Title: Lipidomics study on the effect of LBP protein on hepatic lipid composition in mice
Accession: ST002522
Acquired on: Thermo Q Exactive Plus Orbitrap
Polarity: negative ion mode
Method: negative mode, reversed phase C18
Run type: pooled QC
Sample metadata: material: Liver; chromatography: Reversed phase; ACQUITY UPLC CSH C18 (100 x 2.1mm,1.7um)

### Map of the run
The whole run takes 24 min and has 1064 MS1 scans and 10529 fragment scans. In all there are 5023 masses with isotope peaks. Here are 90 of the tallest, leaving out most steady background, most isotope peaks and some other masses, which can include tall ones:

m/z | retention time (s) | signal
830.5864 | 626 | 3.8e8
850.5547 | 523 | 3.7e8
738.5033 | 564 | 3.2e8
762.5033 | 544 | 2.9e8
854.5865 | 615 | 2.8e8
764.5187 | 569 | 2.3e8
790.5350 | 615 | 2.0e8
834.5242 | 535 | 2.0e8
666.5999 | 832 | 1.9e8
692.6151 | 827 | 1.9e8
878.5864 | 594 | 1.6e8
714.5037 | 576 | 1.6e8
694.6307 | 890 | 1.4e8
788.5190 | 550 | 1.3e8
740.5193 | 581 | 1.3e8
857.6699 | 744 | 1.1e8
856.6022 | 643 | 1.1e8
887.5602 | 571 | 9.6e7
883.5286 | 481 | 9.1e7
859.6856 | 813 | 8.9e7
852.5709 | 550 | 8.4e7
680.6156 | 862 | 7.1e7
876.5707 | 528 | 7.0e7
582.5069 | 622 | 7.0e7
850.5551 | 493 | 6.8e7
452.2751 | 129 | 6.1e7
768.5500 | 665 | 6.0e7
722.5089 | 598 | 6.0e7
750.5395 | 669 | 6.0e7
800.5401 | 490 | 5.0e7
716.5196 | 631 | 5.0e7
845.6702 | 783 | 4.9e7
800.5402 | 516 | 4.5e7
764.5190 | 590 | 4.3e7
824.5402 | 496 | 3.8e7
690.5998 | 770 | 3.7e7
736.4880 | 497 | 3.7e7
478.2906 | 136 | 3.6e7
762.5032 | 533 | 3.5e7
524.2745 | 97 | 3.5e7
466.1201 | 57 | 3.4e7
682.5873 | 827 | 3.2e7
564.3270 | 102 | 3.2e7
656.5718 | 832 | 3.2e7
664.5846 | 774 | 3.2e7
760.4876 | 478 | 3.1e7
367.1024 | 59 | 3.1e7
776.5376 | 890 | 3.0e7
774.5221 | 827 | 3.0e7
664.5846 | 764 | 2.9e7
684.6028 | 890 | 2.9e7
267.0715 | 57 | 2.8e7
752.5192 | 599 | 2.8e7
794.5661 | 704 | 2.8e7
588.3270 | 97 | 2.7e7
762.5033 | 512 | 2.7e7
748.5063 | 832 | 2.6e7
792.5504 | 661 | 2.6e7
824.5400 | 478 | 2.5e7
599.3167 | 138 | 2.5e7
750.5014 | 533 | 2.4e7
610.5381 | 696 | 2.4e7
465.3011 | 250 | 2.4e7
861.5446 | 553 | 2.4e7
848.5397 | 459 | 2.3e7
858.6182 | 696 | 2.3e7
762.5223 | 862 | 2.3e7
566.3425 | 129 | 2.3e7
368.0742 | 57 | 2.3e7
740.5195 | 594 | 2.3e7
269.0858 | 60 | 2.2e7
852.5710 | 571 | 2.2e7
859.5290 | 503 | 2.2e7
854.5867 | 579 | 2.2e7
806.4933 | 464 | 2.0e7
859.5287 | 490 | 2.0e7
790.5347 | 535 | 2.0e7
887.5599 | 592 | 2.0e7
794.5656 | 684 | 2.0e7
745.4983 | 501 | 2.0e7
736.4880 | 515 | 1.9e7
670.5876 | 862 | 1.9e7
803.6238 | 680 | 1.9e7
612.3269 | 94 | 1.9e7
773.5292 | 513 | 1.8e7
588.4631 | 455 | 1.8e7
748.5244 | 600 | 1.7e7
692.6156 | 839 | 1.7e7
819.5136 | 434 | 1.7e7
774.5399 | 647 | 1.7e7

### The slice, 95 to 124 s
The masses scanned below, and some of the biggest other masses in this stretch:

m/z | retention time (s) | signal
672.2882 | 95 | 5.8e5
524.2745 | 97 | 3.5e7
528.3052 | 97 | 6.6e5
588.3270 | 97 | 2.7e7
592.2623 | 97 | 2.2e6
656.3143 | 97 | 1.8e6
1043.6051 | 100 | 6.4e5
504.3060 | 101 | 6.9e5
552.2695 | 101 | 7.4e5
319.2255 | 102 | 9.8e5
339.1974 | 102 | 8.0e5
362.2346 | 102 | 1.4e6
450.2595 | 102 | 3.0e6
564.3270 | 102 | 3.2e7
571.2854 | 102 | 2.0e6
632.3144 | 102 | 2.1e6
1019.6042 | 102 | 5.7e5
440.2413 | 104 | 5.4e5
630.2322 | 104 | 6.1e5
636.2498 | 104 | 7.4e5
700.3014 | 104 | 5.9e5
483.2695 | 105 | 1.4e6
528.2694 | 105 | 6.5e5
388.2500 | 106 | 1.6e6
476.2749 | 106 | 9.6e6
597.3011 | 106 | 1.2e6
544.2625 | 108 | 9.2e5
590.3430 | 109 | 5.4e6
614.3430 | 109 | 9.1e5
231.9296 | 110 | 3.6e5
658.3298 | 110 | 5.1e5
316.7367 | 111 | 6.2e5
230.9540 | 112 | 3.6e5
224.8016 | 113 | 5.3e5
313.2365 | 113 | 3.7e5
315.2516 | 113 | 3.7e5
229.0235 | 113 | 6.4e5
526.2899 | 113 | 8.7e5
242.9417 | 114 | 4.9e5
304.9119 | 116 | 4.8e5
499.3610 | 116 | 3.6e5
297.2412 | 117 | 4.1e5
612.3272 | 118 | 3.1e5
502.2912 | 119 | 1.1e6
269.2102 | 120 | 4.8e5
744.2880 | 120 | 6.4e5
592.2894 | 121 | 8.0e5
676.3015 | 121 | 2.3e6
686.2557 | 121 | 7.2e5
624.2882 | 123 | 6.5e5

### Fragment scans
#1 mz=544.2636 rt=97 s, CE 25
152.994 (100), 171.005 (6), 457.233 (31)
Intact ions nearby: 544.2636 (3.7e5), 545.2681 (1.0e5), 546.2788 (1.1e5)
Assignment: The ion is C26H43NO9P-.
Annotated peaks: 457.233 C23H38O7P-; 171.005 C3H8O6P-; 152.994 C3H6O5P-

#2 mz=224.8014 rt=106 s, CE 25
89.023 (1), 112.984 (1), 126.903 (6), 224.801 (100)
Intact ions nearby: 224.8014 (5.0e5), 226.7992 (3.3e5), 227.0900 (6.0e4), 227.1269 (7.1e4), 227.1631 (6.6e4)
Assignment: Reads as inorganic or metal-containing ion. A better scan would help confirm this.

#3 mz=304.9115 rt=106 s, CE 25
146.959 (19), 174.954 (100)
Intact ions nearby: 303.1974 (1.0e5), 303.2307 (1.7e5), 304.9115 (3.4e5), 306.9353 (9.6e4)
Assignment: Reads as inorganic or metal-containing ion. A better scan would help confirm this.

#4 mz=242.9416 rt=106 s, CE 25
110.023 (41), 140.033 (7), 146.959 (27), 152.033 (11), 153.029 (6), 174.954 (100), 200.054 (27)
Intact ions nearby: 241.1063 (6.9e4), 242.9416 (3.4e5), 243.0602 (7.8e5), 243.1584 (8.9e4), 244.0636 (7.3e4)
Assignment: Reads as inorganic or metal-containing ion. The spectrum may be mixed.

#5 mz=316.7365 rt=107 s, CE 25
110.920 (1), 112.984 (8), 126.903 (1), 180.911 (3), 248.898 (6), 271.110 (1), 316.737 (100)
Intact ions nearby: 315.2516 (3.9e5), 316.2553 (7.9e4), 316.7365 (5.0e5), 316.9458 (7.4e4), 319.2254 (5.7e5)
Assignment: Reads as inorganic or metal-containing ion.

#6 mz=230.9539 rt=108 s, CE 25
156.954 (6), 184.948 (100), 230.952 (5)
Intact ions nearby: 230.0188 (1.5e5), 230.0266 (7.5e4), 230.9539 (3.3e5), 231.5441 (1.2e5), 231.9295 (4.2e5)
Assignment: Reads as inorganic or metal-containing ion.

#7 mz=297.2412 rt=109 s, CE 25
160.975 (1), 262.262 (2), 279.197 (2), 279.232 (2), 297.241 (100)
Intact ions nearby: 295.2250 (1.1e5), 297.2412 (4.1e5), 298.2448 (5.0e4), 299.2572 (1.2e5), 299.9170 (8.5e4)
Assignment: Ion formula probably C18H33O3-.

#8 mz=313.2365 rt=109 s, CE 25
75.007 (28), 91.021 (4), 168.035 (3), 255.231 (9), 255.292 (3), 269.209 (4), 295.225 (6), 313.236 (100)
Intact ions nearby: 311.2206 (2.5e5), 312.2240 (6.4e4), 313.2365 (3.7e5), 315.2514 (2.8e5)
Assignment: C18H33O4-; most likely C18H34O4 as [M-H]-. No structure assigned.

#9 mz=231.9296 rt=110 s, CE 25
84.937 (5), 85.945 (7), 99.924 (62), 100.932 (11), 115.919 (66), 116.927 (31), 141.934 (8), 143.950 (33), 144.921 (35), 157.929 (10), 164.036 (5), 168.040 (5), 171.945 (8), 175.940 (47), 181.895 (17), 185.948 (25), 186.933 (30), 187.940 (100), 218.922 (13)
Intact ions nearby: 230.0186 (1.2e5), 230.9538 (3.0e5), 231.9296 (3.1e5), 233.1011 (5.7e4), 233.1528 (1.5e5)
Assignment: Reads as inorganic or metal-containing ion.

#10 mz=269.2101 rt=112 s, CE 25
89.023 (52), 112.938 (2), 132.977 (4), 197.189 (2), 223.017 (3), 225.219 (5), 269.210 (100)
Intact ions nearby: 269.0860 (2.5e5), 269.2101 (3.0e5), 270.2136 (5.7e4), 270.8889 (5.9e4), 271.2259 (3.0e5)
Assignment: The ion is C16H29O3-. A better scan would help confirm this.

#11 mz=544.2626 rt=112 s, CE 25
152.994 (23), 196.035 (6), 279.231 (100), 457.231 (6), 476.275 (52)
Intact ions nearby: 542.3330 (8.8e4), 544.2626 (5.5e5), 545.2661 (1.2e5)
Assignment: Probably LPE 18:2, C23H44NO7P, as [M-H+HCOONa]-. Another ion of the same compound would help confirm this.
Annotated peaks: 476.275 C23H43NO7P-; 279.231 C18H31O2-

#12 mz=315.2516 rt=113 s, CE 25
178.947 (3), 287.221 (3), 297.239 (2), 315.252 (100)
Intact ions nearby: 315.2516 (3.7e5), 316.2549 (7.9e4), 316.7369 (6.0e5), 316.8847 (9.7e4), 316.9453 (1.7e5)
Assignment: Ion formula probably C18H35O4-.

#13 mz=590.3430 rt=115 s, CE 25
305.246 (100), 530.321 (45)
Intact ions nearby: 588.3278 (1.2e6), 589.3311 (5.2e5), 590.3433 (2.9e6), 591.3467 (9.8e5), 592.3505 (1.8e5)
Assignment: LPC 20:3, C28H52NO7P, [M+HCOO]-; lysophosphatidylcholine by its class-specific fragments.
Annotated peaks: 530.321 C27H49NO7P-; 305.246 C20H33O2-

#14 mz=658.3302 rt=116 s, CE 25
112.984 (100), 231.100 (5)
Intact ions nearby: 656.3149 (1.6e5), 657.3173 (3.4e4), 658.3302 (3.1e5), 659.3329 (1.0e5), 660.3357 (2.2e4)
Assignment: Comes out with scan 13, and together they fit one molecule, C28H52NO7P, as [M+HCOO]- there and [M+HCOO+HCOONa]- here. So this ion is probably C30H54NNaO11P-.
Annotated peaks: 231.100 C14H15O3-; 112.984 C2H2NaO4-

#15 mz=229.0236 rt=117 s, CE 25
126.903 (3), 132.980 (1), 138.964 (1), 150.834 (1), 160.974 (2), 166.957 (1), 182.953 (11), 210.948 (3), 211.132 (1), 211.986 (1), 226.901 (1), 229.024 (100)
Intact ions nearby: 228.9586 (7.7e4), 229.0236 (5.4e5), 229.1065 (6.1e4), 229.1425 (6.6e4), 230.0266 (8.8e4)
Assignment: Reads as inorganic or metal-containing ion.

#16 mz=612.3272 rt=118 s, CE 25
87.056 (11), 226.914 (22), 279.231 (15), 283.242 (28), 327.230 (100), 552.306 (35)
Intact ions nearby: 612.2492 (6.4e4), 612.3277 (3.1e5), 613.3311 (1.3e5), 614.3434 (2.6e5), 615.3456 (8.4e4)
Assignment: Lipid: LPC 22:6 (C30H50NO7P, [M+HCOO]-). Double-bond position and branching are not determined.
Annotated peaks: 552.306 C29H47NO7P-; 327.230 C22H31O2-; 283.242 C21H31-; 279.231 C18H31O2-

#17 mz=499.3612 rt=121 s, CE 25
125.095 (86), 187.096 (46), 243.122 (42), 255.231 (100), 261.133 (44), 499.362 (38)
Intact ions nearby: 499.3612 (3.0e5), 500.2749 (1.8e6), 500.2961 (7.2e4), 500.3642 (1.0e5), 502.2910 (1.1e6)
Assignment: The ion is C28H51O7-.
Annotated peaks: 499.362 C28H51O7- precursor; 261.133 C12H21O6-; 255.231 C16H31O2-; 243.122 C12H19O5-; 187.096 C9H15O4-; 125.095 C8H13O-

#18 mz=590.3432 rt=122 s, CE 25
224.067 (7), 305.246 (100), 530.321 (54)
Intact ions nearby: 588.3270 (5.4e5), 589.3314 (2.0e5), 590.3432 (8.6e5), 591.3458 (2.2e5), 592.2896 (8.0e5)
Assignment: [M+HCOO]- of LPC 20:3, C28H52NO7P (rule-based lipid annotation). The chain is known only by its carbons and double bonds.
Annotated peaks: 530.321 C27H49NO7P-; 305.246 C20H33O2-; 224.067 C7H15NO5P-

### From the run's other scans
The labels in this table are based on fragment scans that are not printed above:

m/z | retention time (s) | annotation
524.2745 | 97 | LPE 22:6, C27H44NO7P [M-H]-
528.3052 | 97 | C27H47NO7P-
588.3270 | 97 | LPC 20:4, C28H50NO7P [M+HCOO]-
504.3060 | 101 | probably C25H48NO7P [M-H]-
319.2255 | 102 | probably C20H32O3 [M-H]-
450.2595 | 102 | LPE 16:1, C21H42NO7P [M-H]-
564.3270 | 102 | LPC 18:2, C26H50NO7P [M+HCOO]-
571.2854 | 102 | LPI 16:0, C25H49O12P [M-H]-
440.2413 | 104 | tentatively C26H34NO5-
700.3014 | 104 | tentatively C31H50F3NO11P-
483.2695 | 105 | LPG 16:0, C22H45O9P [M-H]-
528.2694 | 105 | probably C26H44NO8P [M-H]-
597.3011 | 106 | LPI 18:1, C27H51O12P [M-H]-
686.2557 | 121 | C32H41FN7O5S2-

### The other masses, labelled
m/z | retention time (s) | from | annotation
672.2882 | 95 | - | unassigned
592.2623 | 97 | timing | probably [M-H+HCOONa]- of the molecule that gives 524.2745 (LPE 22:6)
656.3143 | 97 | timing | probably [M+HCOO+HCOONa]- of the molecule that gives 588.3270 (LPC 20:4)
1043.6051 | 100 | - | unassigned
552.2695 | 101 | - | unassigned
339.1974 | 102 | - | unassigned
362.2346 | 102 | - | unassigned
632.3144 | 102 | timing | probably [M+HCOO+HCOONa]- of the molecule that gives 564.3270 (LPC 18:2)
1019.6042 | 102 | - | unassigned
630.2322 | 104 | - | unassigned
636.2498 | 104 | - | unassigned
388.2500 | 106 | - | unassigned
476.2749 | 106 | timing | probably [M-H]- of the molecule that gives 544.2625 (likely LPE 18:2)
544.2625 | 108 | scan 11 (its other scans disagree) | likely LPE 18:2, C23H44NO7P [M-H+HCOONa]-
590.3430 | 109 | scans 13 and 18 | LPC 20:3, C28H52NO7P [M+HCOO]-
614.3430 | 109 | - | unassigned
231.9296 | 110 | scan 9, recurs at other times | probably an inorganic or metal-containing ion (perhaps background, or a peak's tail)
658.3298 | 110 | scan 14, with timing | probably [M+HCOO+HCOONa]- of the molecule that gives 590.3430 (LPC 20:3)
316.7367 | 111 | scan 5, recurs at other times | probably an inorganic or metal-containing ion (perhaps background, or a peak's tail)
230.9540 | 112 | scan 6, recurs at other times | probably an inorganic or metal-containing ion (perhaps background, or a peak's tail)
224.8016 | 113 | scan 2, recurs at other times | probably an inorganic or metal-containing ion (perhaps background, or a peak's tail)
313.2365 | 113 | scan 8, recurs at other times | probably C18H34O4 [M-H]- (perhaps background, or a peak's tail)
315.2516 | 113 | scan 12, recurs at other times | tentatively C18H35O4- (perhaps background, or a peak's tail)
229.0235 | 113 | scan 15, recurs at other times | probably an inorganic or metal-containing ion (perhaps background, or a peak's tail)
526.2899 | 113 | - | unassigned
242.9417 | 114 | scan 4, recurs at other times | probably an inorganic or metal-containing ion (perhaps background, or a peak's tail)
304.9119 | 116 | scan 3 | probably an inorganic or metal-containing ion
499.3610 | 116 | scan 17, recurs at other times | C28H51O7- (perhaps background, or a peak's tail)
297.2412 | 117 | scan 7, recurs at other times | tentatively C18H33O3- (perhaps background, or a peak's tail)
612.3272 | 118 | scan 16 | LPC 22:6, C30H50NO7P [M+HCOO]-
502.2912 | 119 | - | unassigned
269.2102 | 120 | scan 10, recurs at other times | probably C16H29O3- (perhaps background, or a peak's tail)
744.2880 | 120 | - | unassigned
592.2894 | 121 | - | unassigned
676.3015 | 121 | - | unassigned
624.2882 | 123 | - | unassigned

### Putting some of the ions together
- At 97 s, 2 masses probably come from one molecule, LPE 22:6 (C27H44NO7P): 524.2745 [M-H]- and 592.2623 [M-H+HCOONa]-.
- At 97 s, 2 masses probably come from one molecule, LPC 20:4 (C28H50NO7P): 588.3270 [M+HCOO]- and 656.3143 [M+HCOO+HCOONa]-.
- At 102 s, 2 masses probably come from one molecule, LPC 18:2 (C26H50NO7P): 564.3270 [M+HCOO]- and 632.3144 [M+HCOO+HCOONa]-.
- At 108 s, 2 masses probably come from one molecule, likely LPE 18:2 (C23H44NO7P): 544.2625 [M-H+HCOONa]- and 476.2749 [M-H]-.
- At 109 s, 2 masses probably come from one molecule, LPC 20:3 (C28H52NO7P): 590.3430 [M+HCOO]- and 658.3298 [M+HCOO+HCOONa]-.